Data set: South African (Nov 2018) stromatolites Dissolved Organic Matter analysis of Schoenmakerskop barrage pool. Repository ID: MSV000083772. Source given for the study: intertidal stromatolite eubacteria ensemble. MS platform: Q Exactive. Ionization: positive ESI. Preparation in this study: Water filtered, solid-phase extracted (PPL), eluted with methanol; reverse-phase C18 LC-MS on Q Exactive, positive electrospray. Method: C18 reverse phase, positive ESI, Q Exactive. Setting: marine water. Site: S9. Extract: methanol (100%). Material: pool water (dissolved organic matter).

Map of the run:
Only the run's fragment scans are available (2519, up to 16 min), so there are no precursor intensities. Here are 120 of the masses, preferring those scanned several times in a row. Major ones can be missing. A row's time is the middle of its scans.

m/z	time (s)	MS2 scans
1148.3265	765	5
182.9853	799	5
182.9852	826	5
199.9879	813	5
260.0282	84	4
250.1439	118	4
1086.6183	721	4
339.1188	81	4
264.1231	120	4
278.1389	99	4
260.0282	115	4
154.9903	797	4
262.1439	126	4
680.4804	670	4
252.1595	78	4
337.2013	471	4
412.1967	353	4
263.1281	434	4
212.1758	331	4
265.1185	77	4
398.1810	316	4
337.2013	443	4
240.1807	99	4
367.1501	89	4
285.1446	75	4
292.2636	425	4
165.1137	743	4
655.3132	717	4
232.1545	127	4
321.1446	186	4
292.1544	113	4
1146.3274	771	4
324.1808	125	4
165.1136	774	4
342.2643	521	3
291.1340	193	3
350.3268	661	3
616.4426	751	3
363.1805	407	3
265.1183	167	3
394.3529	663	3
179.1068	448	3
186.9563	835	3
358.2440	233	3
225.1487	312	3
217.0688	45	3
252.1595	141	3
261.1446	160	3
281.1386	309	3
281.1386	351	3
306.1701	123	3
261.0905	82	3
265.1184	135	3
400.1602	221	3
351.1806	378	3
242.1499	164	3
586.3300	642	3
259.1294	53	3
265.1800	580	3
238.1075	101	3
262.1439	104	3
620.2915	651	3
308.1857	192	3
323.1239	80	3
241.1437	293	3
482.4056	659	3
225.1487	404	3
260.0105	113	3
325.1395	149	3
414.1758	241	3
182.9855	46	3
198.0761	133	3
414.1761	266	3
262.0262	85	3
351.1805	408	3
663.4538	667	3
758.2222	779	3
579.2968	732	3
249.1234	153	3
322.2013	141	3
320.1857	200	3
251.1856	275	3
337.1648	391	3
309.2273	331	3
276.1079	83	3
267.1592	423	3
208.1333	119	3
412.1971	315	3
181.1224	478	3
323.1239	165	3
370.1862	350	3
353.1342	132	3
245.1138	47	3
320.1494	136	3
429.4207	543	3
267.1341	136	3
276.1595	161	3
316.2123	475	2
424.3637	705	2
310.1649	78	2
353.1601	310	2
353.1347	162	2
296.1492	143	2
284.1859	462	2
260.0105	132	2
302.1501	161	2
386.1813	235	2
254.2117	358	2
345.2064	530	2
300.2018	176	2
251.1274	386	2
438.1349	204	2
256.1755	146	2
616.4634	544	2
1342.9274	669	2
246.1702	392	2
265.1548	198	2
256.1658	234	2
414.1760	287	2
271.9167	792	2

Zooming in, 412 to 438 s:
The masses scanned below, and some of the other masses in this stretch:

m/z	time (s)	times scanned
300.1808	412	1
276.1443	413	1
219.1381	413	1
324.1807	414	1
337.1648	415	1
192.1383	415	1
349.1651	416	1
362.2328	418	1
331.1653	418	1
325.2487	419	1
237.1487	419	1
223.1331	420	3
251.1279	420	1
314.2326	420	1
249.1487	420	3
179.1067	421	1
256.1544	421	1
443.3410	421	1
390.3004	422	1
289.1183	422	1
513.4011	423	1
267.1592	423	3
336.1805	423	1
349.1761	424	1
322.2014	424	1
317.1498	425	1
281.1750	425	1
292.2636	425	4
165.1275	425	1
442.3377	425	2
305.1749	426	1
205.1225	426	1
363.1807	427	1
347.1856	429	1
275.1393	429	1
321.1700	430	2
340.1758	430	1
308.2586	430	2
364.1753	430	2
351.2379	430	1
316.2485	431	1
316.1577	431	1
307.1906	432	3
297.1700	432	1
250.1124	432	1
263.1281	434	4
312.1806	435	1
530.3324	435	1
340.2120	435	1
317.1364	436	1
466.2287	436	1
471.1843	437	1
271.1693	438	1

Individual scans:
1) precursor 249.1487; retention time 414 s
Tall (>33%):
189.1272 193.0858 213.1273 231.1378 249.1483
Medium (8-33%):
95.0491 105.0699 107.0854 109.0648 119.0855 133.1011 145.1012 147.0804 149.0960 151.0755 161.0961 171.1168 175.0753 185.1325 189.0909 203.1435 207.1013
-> The ion is C15H21O3+.
Peak formulas, by exact mass:
  95.0491: C6H7O+ loss of C9H14O2
  105.0699: C8H9+ loss of C7H12O3
  107.0854: C8H11+ loss of C7H10O3
  109.0648: C7H9O+ loss of C8H12O2
  119.0855: C9H11+ loss of C6H10O3
  133.1011: C10H13+ loss of C5H8O3
  145.1012: C11H13+ loss of C4H8O3
  147.0804: C10H11O+ loss of C5H10O2
  149.0960: C10H13O+ loss of C5H8O2
  151.0755: C9H11O2+ loss of C6H10O
  161.0961: C11H13O+ loss of C4H8O2
  171.1168: C13H15+ loss of C2H6O3
  175.0753: C11H11O2+ loss of C4H10O
  185.1325: C14H17+ loss of CH2O2 + H2O
  189.0909: C12H13O2+ loss of C3H8O
  189.1272: C13H17O+ loss of C2H4O2
  193.0858: C11H13O3+ loss of C4H8
  203.1435: C14H19O+ loss of CH2O2
  207.1013: C12H15O3+ loss of C3H6
  213.1273: C15H17O+ loss of 2 H2O
  231.1378: C15H19O2+ loss of H2O
  249.1483: precursor

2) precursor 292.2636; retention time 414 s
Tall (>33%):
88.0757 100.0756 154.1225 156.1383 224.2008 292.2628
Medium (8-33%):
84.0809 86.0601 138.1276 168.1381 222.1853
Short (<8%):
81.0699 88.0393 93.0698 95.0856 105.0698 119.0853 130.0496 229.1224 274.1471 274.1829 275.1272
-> The ion is C19H34NO+.
Peak formulas, by exact mass:
  81.0699: C6H9+
  84.0809: C5H10N+
  86.0601: C4H8NO+
  88.0757: C4H10NO+
  93.0698: C7H9+ loss of C12H25NO
  95.0856: C7H11+ loss of C12H23NO
  100.0756: C5H10NO+ loss of C14H24
  105.0698: C8H9+ loss of C11H25NO
  119.0853: C9H11+ loss of C10H23NO
  138.1276: C9H16N+ loss of C10H18O
  154.1225: C9H16NO+ loss of C10H18
  156.1383: C9H18NO+ loss of C10H16
  168.1381: C10H18NO+ loss of C9H16
  222.1853: C14H24NO+ loss of C5H10
  224.2008: C14H26NO+ loss of C5H8
  292.2628: precursor

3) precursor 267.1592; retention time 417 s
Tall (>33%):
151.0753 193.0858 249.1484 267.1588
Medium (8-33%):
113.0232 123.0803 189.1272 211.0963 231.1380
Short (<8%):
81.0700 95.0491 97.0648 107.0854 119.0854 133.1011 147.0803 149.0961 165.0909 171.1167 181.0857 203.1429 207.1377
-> The ion is C15H23O4+.
Peak formulas, by exact mass:
  81.0700: C6H9+ loss of C9H14O4
  95.0491: C6H7O+ loss of C9H16O3
  97.0648: C6H9O+ loss of C9H14O3
  107.0854: C8H11+ loss of C7H12O4
  113.0232: C5H5O3+ loss of C10H18O
  119.0854: C9H11+ loss of C6H12O4
  123.0803: C8H11O+ loss of C7H12O3
  133.1011: C10H13+ loss of C5H10O4
  147.0803: C10H11O+ loss of C5H12O3
  149.0961: C10H13O+ loss of C5H10O3
  151.0753: C9H11O2+ loss of C6H12O2
  165.0909: C10H13O2+ loss of C5H10O2
  171.1167: C13H15+
  181.0857: C10H13O3+ loss of C5H10O
  189.1272: C13H17O+ loss of C2H6O3
  193.0858: C11H13O3+ loss of C4H10O
  203.1429: C14H19O+ loss of CH2O2 + H2O
  207.1377: C13H19O2+ loss of C2H4O2
  211.0963: C11H15O4+ loss of C4H8
  231.1380: C15H19O2+ loss of 2 H2O
  249.1484: C15H21O3+ loss of H2O
  267.1588: precursor

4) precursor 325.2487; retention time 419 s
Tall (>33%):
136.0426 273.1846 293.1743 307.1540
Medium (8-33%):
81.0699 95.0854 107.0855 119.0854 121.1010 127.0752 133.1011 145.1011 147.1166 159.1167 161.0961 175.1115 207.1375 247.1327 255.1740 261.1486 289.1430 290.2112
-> Tentative composition C18H33N2O3+. The call may need more than this one scan.
Peak formulas, by exact mass:
  81.0699: C6H9+
  95.0854: C7H11+
  107.0855: C8H11+
  119.0854: C9H11+
  121.1010: C9H13+
  127.0752: C7H11O2+ loss of C11H22N2O
  133.1011: C10H13+ loss of C8H20N2O3
  145.1011: C11H13+
  147.1166: C11H15+ loss of C7H18N2O3
  159.1167: C12H15+
  161.0961: C11H13O+
  175.1115: C12H15O+
  207.1375: C13H19O2+ loss of C5H14N2O
  290.2112: C18H28NO2+ loss of H2O + NH3

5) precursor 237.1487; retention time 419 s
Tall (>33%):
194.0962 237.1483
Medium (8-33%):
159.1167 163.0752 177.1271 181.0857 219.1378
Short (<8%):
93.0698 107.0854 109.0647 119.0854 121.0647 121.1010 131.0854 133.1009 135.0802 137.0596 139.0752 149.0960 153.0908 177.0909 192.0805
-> The ion is C14H21O3+.
Ranked candidates for C14H20O3 [M+H]+:
  0.07 CC(=O)C=C(C)C12OOC(C=C1C)CC2(C)C
  0.04 CC(=O)C=C(C)C12OC1(C)C1OC1CC2(C)C
  0.89 other
Peak formulas, by exact mass:
  93.0698: C7H9+ loss of C7H12O3
  107.0854: C8H11+ loss of C6H10O3
  109.0647: C7H9O+ loss of C7H12O2
  119.0854: C9H11+ loss of C5H10O3
  121.0647: C8H9O+ loss of C6H12O2
  121.1010: C9H13+ loss of C5H8O3
  131.0854: C10H11+ loss of C4H10O3
  133.1009: C10H13+ loss of C4H8O3
  135.0802: C9H11O+ loss of C5H10O2
  137.0596: C8H9O2+ loss of C6H12O
  139.0752: C8H11O2+ loss of C6H10O
  149.0960: C10H13O+ loss of C4H8O2
  153.0908: C9H13O2+ loss of C5H8O
  159.1167: C12H15+ loss of C2H6O3
  163.0752: C10H11O2+ loss of C4H10O
  177.0909: C11H13O2+ loss of C3H8O
  177.1271: C12H17O+ loss of C2H4O2
  181.0857: C10H13O3+ loss of C4H8
  219.1378: C14H19O2+ loss of H2O
  237.1483: precursor

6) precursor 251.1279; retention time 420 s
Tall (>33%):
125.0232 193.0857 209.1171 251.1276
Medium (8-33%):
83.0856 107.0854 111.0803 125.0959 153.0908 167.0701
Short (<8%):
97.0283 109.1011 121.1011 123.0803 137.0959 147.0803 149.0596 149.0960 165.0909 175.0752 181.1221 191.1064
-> The ion is C14H19O4+.
Peak formulas, by exact mass:
  83.0856: C6H11+ loss of C8H8O4
  97.0283: C5H5O2+ loss of C9H14O2
  107.0854: C8H11+ loss of C6H8O4
  109.1011: C8H13+ loss of C6H6O4
  111.0803: C7H11O+ loss of C7H8O3
  121.1011: C9H13+ loss of C5H6O4
  123.0803: C8H11O+ loss of C6H8O3
  125.0232: C6H5O3+ loss of C8H14O
  125.0959: C8H13O+ loss of C6H6O3
  137.0959: C9H13O+ loss of C5H6O3
  147.0803: C10H11O+ loss of C4H8O3
  149.0596: C9H9O2+ loss of C5H10O2
  149.0960: C10H13O+ loss of C4H6O3
  153.0908: C9H13O2+ loss of C5H6O2
  165.0909: C10H13O2+ loss of C4H6O2
  167.0701: C9H11O3+ loss of C5H8O
  175.0752: C11H11O2+ loss of C3H8O2
  181.1221: C11H17O2+ loss of C3H2O2
  191.1064: C12H15O2+ loss of C2H4O2
  193.0857: C11H13O3+ loss of C3H6O
  209.1171: C12H17O3+ loss of C2H2O
  251.1276: precursor

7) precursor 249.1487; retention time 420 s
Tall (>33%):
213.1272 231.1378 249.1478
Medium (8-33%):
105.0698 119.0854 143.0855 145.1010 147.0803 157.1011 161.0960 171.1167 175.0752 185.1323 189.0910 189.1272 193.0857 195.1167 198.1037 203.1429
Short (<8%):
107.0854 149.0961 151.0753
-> The ion is C15H21O3+.
Peak formulas, by exact mass:
  105.0698: C8H9+ loss of C7H12O3
  107.0854: C8H11+ loss of C7H10O3
  119.0854: C9H11+ loss of C6H10O3
  143.0855: C11H11+ loss of C4H10O3
  145.1010: C11H13+ loss of C4H8O3
  147.0803: C10H11O+ loss of C5H10O2
  149.0961: C10H13O+ loss of C5H8O2
  151.0753: C9H11O2+ loss of C6H10O
  157.1011: C12H13+ loss of C3H8O3
  161.0960: C11H13O+ loss of C4H8O2
  171.1167: C13H15+ loss of C2H6O3
  175.0752: C11H11O2+ loss of C4H10O
  185.1323: C14H17+ loss of CH2O2 + H2O
  189.0910: C12H13O2+ loss of C3H8O
  189.1272: C13H17O+ loss of C2H4O2
  193.0857: C11H13O3+ loss of C4H8
  195.1167: C15H15+ loss of 3 H2O
  203.1429: C14H19O+ loss of CH2O2
  213.1272: C15H17O+ loss of 2 H2O
  231.1378: C15H19O2+ loss of H2O
  249.1478: precursor

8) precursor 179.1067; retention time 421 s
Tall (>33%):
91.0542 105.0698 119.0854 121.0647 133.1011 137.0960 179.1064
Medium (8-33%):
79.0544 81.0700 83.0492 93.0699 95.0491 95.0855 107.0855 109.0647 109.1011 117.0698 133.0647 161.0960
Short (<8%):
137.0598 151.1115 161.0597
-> The ion is C11H15O2+.
Peak formulas, by exact mass:
  79.0544: C6H7+ loss of C5H8O2
  81.0700: C6H9+ loss of C5H6O2
  83.0492: C5H7O+ loss of C6H8O
  91.0542: C7H7+ loss of C4H8O2
  93.0699: C7H9+ loss of C4H6O2
  95.0491: C6H7O+ loss of C5H8O
  95.0855: C7H11+ loss of C4H4O2
  105.0698: C8H9+ loss of C3H6O2
  107.0855: C8H11+ loss of C3H4O2
  109.0647: C7H9O+ loss of C4H6O
  109.1011: C8H13+ loss of C3H2O2
  117.0698: C9H9+ loss of C2H6O2
  119.0854: C9H11+ loss of C2H4O2
  121.0647: C8H9O+ loss of C3H6O
  133.0647: C9H9O+ loss of C2H6O
  133.1011: C10H13+ loss of CH2O2
  137.0598: C8H9O2+ loss of C3H6
  137.0960: C9H13O+ loss of C2H2O
  151.1115: C10H15O+ loss of CO
  161.0960: C11H13O+ loss of H2O
  179.1064: precursor

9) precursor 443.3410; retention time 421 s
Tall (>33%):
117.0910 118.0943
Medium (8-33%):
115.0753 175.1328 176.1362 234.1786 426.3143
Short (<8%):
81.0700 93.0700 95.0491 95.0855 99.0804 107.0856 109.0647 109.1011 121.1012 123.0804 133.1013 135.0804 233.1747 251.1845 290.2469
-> [M+NH4]+ of C21H44O8; a weak lead is PPG (7), CC(O)COC(C)COC(C)COC(C)COC(C)COC(C)COC(C)CO or something close to it. The selected precursor is its M+1 isotope peak.

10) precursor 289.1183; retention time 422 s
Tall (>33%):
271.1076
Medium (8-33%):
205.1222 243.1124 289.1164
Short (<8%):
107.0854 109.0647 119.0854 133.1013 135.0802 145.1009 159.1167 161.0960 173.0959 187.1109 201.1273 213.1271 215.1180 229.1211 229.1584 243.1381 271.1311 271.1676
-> Tentative composition C15H17N2O4+. The call may need more than this one scan.
Peak formulas, by exact mass:
  109.0647: C7H9O+ loss of C8H8N2O3
  119.0854: C9H11+ loss of C6H6N2O4
  135.0802: C9H11O+ loss of C6H6N2O3
  145.1009: C11H13+ loss of C4H4N2O4
  173.0959: C12H13O+ loss of C3H4N2O3
  187.1109: C13H15O+ loss of C2H2N2O3
  205.1222: C13H17O2+ loss of C2N2O2
  243.1124: C14H15N2O2+ loss of CH2O2
  271.1076: C15H15N2O3+ loss of H2O
  289.1164: precursor

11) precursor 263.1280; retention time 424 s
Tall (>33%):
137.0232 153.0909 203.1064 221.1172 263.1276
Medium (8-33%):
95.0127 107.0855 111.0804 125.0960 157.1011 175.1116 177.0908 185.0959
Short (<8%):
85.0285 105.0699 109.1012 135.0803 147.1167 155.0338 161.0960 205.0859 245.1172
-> The ion is C15H19O4+.
Peak formulas, by exact mass:
  85.0285: C4H5O2+ loss of C11H14O2
  95.0127: C5H3O2+ loss of C10H16O2
  105.0699: C8H9+ loss of C7H10O4
  107.0855: C8H11+ loss of C7H8O4
  109.1012: C8H13+ loss of C7H6O4
  111.0804: C7H11O+ loss of C8H8O3
  125.0960: C8H13O+ loss of C7H6O3
  135.0803: C9H11O+ loss of C6H8O3
  137.0232: C7H5O3+ loss of C8H14O
  147.1167: C11H15+ loss of C4H4O4
  153.0909: C9H13O2+ loss of C6H6O2
  155.0338: C7H7O4+ loss of C8H12
  157.1011: C12H13+ loss of C3H6O4
  161.0960: C11H13O+ loss of C4H6O3
  175.1116: C12H15O+ loss of C3H4O3
  177.0908: C11H13O2+ loss of C4H6O2
  185.0959: C13H13O+ loss of C2H6O3
  203.1064: C13H15O2+ loss of C2H4O2
  205.0859: C12H13O3+ loss of C3H6O
  221.1172: C13H17O3+ loss of C2H2O
  245.1172: C15H17O3+ loss of H2O
  263.1276: precursor

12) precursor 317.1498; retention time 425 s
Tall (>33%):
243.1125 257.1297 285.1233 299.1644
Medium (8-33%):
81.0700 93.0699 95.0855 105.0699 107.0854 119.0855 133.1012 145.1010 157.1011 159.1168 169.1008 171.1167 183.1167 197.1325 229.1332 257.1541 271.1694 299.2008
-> Ion C17H21N2O4+, likely [M+H]+ of C17H20N2O4; structure open. This scan alone may not settle the call.
Peak formulas, by exact mass:
  81.0700: C6H9+
  93.0699: C7H9+
  95.0855: C7H11+
  105.0699: C8H9+
  107.0854: C8H11+
  119.0855: C9H11+ loss of C8H10N2O4
  133.1012: C10H13+ loss of C7H8N2O4
  145.1010: C11H13+ loss of C6H8N2O4
  157.1011: C12H13+ loss of C5H8N2O4
  159.1168: C12H15+ loss of C5H6N2O4
  169.1008: C13H13+ loss of C4H8N2O4
  171.1167: C13H15+ loss of C4H6N2O4
  183.1167: C14H15+ loss of C3H6N2O4
  197.1325: C15H17+ loss of C2H4N2O4
  229.1332: C14H17N2O+ loss of C3H4O3
  243.1125: C14H15N2O2+ loss of C3H6O2
  285.1233: C16H17N2O3+ loss of CH4O

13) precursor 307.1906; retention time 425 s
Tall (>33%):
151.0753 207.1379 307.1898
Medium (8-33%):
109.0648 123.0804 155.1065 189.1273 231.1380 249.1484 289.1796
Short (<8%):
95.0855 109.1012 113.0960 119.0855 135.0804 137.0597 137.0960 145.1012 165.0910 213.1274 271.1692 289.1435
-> The ion is C18H27O4+.
Peak formulas, by exact mass:
  95.0855: C7H11+
  109.0648: C7H9O+ loss of C11H18O3
  109.1012: C8H13+ loss of C10H14O4
  113.0960: C7H13O+ loss of C11H14O3
  119.0855: C9H11+ loss of C9H16O4
  123.0804: C8H11O+ loss of C10H16O3
  135.0804: C9H11O+ loss of C9H16O3
  137.0597: C8H9O2+ loss of C10H18O2
  137.0960: C9H13O+ loss of C9H14O3
  145.1012: C11H13+ loss of C7H14O4
  151.0753: C9H11O2+ loss of C9H16O2
  155.1065: C9H15O2+ loss of C9H12O2
  165.0910: C10H13O2+ loss of C8H14O2
  189.1273: C13H17O+ loss of C5H10O3
  207.1379: C13H19O2+ loss of C5H8O2
  213.1274: C15H17O+
  231.1380: C15H19O2+ loss of C3H8O2
  249.1484: C15H21O3+ loss of C3H6O
  271.1692: C18H23O2+ loss of 2 H2O
  289.1796: C18H25O3+ loss of H2O
  307.1898: precursor

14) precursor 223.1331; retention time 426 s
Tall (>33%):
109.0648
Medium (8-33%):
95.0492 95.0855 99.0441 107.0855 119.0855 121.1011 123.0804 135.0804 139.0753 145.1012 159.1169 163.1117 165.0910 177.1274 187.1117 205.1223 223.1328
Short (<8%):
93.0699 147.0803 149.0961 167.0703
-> The ion is C13H19O3+.
Peak formulas, by exact mass:
  93.0699: C7H9+ loss of C6H10O3
  95.0492: C6H7O+ loss of C7H12O2
  95.0855: C7H11+ loss of C6H8O3
  99.0441: C5H7O2+ loss of C8H12O
  107.0855: C8H11+ loss of C5H8O3
  109.0648: C7H9O+ loss of C6H10O2
  119.0855: C9H11+ loss of C4H8O3
  121.1011: C9H13+ loss of C4H6O3
  123.0804: C8H11O+ loss of C5H8O2
  135.0804: C9H11O+ loss of C4H8O2
  139.0753: C8H11O2+ loss of C5H8O
  145.1012: C11H13+ loss of C2H6O3
  147.0803: C10H11O+ loss of C3H8O2
  149.0961: C10H13O+ loss of C3H6O2
  159.1169: C12H15+ loss of CH2O2 + H2O
  163.1117: C11H15O+ loss of C2H4O2
  165.0910: C10H13O2+ loss of C3H6O
  167.0703: C9H11O3+ loss of C4H8
  177.1274: C12H17O+ loss of CH2O2
  187.1117: C13H15O+ loss of 2 H2O
  205.1223: C13H17O2+ loss of H2O
  223.1328: precursor

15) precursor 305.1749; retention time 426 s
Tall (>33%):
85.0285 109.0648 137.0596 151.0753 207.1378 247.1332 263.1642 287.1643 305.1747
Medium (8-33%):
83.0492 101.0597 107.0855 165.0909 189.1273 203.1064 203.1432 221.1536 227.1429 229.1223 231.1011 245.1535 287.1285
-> The ion is C18H25O4+.
Peak formulas, by exact mass:
  83.0492: C5H7O+
  85.0285: C4H5O2+
  101.0597: C5H9O2+
  107.0855: C8H11+ loss of C10H14O4
  109.0648: C7H9O+ loss of C11H16O3
  137.0596: C8H9O2+ loss of C10H16O2
  151.0753: C9H11O2+ loss of C9H14O2
  165.0909: C10H13O2+ loss of C8H12O2
  189.1273: C13H17O+ loss of C5H8O3
  203.1064: C13H15O2+ loss of C5H10O2
  203.1432: C14H19O+ loss of C4H6O3
  207.1378: C13H19O2+ loss of C5H6O2
  221.1536: C14H21O2+ loss of C4H4O2
  227.1429: C16H19O+ loss of C2H6O3
  229.1223: C15H17O2+ loss of C3H8O2
  231.1011: C14H15O3+ loss of C4H10O
  245.1535: C16H21O2+ loss of C2H4O2
  247.1332: C15H19O3+ loss of C3H6O
  263.1642: C16H23O3+ loss of C2H2O
  287.1643: C18H23O3+ loss of H2O
  305.1747: precursor

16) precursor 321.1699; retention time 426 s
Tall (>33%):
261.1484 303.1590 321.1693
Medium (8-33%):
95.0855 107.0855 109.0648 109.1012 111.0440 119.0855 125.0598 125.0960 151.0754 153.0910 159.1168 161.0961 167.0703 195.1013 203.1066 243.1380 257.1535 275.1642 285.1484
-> Ion C18H25O5+, likely [M+H]+ of C18H24O5; structure open.
Peak formulas, by exact mass:
  95.0855: C7H11+
  107.0855: C8H11+
  109.0648: C7H9O+
  109.1012: C8H13+
  111.0440: C6H7O2+
  119.0855: C9H11+
  125.0598: C7H9O2+ loss of C11H16O3
  125.0960: C8H13O+ loss of C10H12O4
  151.0754: C9H11O2+ loss of C9H14O3
  153.0910: C9H13O2+ loss of C9H12O3
  159.1168: C12H15+ loss of C6H10O5
  161.0961: C11H13O+ loss of C7H12O4
  167.0703: C9H11O3+ loss of C9H14O2
  195.1013: C11H15O3+ loss of C7H10O2
  203.1066: C13H15O2+ loss of C5H10O3
  243.1380: C16H19O2+ loss of C2H6O3
  257.1535: C17H21O2+ loss of CH2O2 + H2O
  261.1484: C16H21O3+ loss of C2H4O2
  275.1642: C17H23O3+ loss of CH2O2
  285.1484: C18H21O3+ loss of 2 H2O
  303.1590: C18H23O4+ loss of H2O
  321.1693: precursor

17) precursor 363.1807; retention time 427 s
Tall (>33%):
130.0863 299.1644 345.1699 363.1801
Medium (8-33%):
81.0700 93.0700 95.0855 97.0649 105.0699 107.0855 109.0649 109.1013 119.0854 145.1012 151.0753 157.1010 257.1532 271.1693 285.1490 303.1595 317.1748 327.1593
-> Ion C20H27O6+, likely [M+H]+ of C20H26O6; structure open.
Peak formulas, by exact mass:
  81.0700: C6H9+
  93.0700: C7H9+
  95.0855: C7H11+
  97.0649: C6H9O+
  105.0699: C8H9+
  107.0855: C8H11+
  109.0649: C7H9O+
  109.1013: C8H13+
  119.0854: C9H11+
  145.1012: C11H13+
  151.0753: C9H11O2+
  157.1010: C12H13+
  257.1532: C17H21O2+ loss of C3H6O4
  271.1693: C18H23O2+ loss of C2H4O4
  285.1490: C18H21O3+ loss of C2H6O3
  299.1644: C19H23O3+ loss of CH2O2 + H2O
  303.1595: C18H23O4+ loss of C2H4O2
  317.1748: C19H25O4+ loss of CH2O2
  327.1593: C20H23O4+ loss of 2 H2O
  345.1699: C20H25O5+ loss of H2O
  363.1801: precursor

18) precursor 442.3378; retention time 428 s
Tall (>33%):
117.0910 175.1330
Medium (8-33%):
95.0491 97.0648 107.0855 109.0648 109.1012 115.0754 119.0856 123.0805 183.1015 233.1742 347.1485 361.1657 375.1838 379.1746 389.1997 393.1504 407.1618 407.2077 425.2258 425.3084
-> [M+NH4]+ of C21H44O8; probably PPG (7), CC(O)COC(C)COC(C)COC(C)COC(C)COC(C)COC(C)CO or a near isomer. This scan alone may not settle the call.
Ranked candidates for C21H44O8 [M+NH4]+:
  0.20 PPG (7), CC(O)COC(C)COC(C)COC(C)COC(C)COC(C)COC(C)CO
  0.03 CC(O)COCC(C)OCC(C)OCC(C)OCC(C)OCC(C)OCC(C)O
  0.03 OCCCOCCCOCCCOCCCOCCCOCCCOCCCO
  0.74 other
Peak formulas, by exact mass:
  95.0491: C6H7O+
  97.0648: C6H9O+
  107.0855: C8H11+
  109.0648: C7H9O+
  109.1012: C8H13+
  115.0754: C6H11O2+
  117.0910: C6H13O2+
  119.0856: C9H11+
  123.0805: C8H11O+
  175.1330: C9H19O3+
  183.1015: C10H15O3+
  233.1742: C12H25O4+

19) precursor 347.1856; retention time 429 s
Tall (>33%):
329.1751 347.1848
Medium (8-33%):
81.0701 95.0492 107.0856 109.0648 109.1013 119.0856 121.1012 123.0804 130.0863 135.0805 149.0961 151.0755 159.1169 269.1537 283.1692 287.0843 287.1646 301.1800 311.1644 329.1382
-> Mass differences fit H2O to 329.1751, CH2O2 to 301.1800, C2H4O2 to 287.1646, CH2O2 + H2O to 283.1692. Small ions: 159.1169 C12H15+, 151.0755 C9H11O2+, 149.0961 C10H13O+, 135.0805 C9H11O+, 130.0863 C6H12NO2+, 123.0804 C8H11O+, 121.1012 C9H13+, 119.0856 C9H11+, 109.1013 C8H13+, 109.0648 C7H9O+, 107.0856 C8H11+, 95.0492 C6H7O+, 81.0701 C6H9+. No formula scored well. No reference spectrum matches.

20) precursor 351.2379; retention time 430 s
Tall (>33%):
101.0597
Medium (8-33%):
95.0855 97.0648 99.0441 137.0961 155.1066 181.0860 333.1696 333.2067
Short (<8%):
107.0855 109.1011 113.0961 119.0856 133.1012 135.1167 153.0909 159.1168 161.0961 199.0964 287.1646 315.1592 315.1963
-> Tentative composition C17H35O7+. Another ion of the same compound would help confirm this.
Peak formulas, by exact mass:
  95.0855: C7H11+
  97.0648: C6H9O+
  99.0441: C5H7O2+
  101.0597: C5H9O2+
  107.0855: C8H11+
  109.1011: C8H13+
  113.0961: C7H13O+
  119.0856: C9H11+
  133.1012: C10H13+
  135.1167: C10H15+
  137.0961: C9H13O+
  153.0909: C9H13O2+
  155.1066: C9H15O2+
  159.1168: C12H15+
  161.0961: C11H13O+
  181.0860: C10H13O3+

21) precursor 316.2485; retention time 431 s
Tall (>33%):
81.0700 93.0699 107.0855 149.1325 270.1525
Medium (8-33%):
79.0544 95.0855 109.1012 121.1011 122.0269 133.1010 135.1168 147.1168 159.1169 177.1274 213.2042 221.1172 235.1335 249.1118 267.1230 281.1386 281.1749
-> Tentative composition C17H34NO4+.
Peak formulas, by exact mass:
  79.0544: C6H7+
  81.0700: C6H9+
  93.0699: C7H9+
  95.0855: C7H11+
  107.0855: C8H11+
  109.1012: C8H13+
  121.1011: C9H13+
  133.1010: C10H13+
  135.1168: C10H15+
  147.1168: C11H15+
  149.1325: C11H17+
  159.1169: C12H15+

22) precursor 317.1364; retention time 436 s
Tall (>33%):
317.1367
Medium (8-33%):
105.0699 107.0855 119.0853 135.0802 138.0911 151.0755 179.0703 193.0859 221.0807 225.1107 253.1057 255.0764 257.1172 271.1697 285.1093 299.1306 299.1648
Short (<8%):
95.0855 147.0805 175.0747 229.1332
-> Tentative composition C16H22NaO5+.
Peak formulas, by exact mass:
  95.0855: C7H11+
  105.0699: C8H9+
  107.0855: C8H11+
  119.0853: C9H11+ loss of C7H11NaO5
  135.0802: C9H11O+ loss of C7H11NaO4
  147.0805: C10H11O+ loss of C6H11NaO4
  151.0755: C9H11O2+ loss of C7H11NaO3
  175.0747: C11H11O2+ loss of C5H11NaO3
  179.0703: C10H11O3+ loss of C6H11NaO2
  193.0859: C11H13O3+ loss of C5H9NaO2
  221.0807: C12H13O4+ loss of C4H9NaO
  225.1107: C10H18NaO4+ loss of C6H4O
  257.1172: C16H17O3+
  285.1093: C15H18NaO4+ loss of CH4O
  317.1367: precursor

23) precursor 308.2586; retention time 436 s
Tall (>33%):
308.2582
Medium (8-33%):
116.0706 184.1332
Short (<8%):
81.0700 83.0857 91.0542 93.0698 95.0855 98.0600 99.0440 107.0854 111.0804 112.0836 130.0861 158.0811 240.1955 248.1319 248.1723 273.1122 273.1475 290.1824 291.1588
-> Tentative composition C19H34NO2+.
Peak formulas, by exact mass:
  81.0700: C6H9+
  83.0857: C6H11+
  91.0542: C7H7+
  93.0698: C7H9+
  95.0855: C7H11+
  98.0600: C5H8NO+
  99.0440: C5H7O2+
  107.0854: C8H11+
  111.0804: C7H11O+ loss of C12H23NO
  116.0706: C5H10NO2+ loss of C14H24
  130.0861: C6H12NO2+ loss of C13H22
  184.1332: C10H18NO2+ loss of C9H16
  240.1955: C14H26NO2+ loss of C5H8
  308.2582: precursor

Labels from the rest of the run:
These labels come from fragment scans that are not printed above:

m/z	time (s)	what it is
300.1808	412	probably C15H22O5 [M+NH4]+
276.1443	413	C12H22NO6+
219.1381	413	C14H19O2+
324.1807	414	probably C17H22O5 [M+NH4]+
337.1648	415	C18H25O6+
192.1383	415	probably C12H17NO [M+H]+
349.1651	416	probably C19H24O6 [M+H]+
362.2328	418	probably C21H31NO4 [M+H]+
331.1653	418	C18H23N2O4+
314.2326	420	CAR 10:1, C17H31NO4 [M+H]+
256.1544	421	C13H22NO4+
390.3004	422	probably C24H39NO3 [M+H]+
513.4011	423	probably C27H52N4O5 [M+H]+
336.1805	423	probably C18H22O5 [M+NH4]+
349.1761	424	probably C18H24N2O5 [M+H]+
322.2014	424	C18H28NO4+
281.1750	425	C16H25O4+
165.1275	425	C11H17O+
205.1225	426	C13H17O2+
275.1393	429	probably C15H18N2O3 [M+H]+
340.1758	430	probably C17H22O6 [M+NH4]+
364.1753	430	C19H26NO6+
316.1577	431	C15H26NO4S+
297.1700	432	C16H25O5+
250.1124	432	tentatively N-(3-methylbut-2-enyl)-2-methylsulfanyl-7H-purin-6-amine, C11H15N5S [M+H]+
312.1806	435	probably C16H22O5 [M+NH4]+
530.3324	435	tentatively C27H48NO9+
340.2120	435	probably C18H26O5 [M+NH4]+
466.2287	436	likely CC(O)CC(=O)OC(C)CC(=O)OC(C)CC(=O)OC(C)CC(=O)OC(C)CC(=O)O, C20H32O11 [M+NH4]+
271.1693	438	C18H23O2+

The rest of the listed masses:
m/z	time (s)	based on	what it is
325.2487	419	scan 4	tentatively C18H33N2O3+
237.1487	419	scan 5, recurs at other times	C14H21O3+ (perhaps background, or a peak's tail)
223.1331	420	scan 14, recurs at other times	C13H19O3+ (perhaps background, or a peak's tail)
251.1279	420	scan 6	C14H19O4+
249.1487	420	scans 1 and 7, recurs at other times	C15H21O3+ (perhaps background, or a peak's tail)
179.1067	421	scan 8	C11H15O2+
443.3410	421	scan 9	perhaps an isotope peak of C21H48NO8+
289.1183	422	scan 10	tentatively C15H17N2O4+
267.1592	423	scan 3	C15H23O4+
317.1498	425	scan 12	probably C17H20N2O4 [M+H]+
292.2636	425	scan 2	C19H34NO+
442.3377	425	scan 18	likely PPG (7) or an isomer, C21H44O8 [M+NH4]+, usually a lab contaminant
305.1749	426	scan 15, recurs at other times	C18H25O4+ (perhaps background, or a peak's tail)
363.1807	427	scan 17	probably C20H26O6 [M+H]+
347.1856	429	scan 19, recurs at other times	unknown (perhaps background, or a peak's tail)
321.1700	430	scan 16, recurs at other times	probably C18H24O5 [M+H]+ (perhaps background, or a peak's tail)
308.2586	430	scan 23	tentatively C19H34NO2+
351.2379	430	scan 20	tentatively C17H35O7+
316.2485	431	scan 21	tentatively C17H34NO4+
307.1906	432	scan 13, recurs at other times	C18H27O4+ (perhaps background, or a peak's tail)
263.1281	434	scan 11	C15H19O4+
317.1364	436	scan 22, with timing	probably [M+Na]+ of the molecule that gives 312.1806 (C16H22O5)
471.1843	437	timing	probably [M+Na]+ of the molecule that gives 466.2287 (C20H32O11)

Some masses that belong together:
- At 435 s, 2 masses probably come from one molecule, C16H22O5: 312.1806 [M+NH4]+ and 317.1364 [M+Na]+.
- At 436 s, 2 masses probably come from one molecule, likely CC(O)CC(=O)OC(C)CC(=O)OC(C)CC(=O)OC(C)CC(=O)OC(C)CC(=O)O (C20H32O11): 466.2287 [M+NH4]+ and 471.1843 [M+Na]+.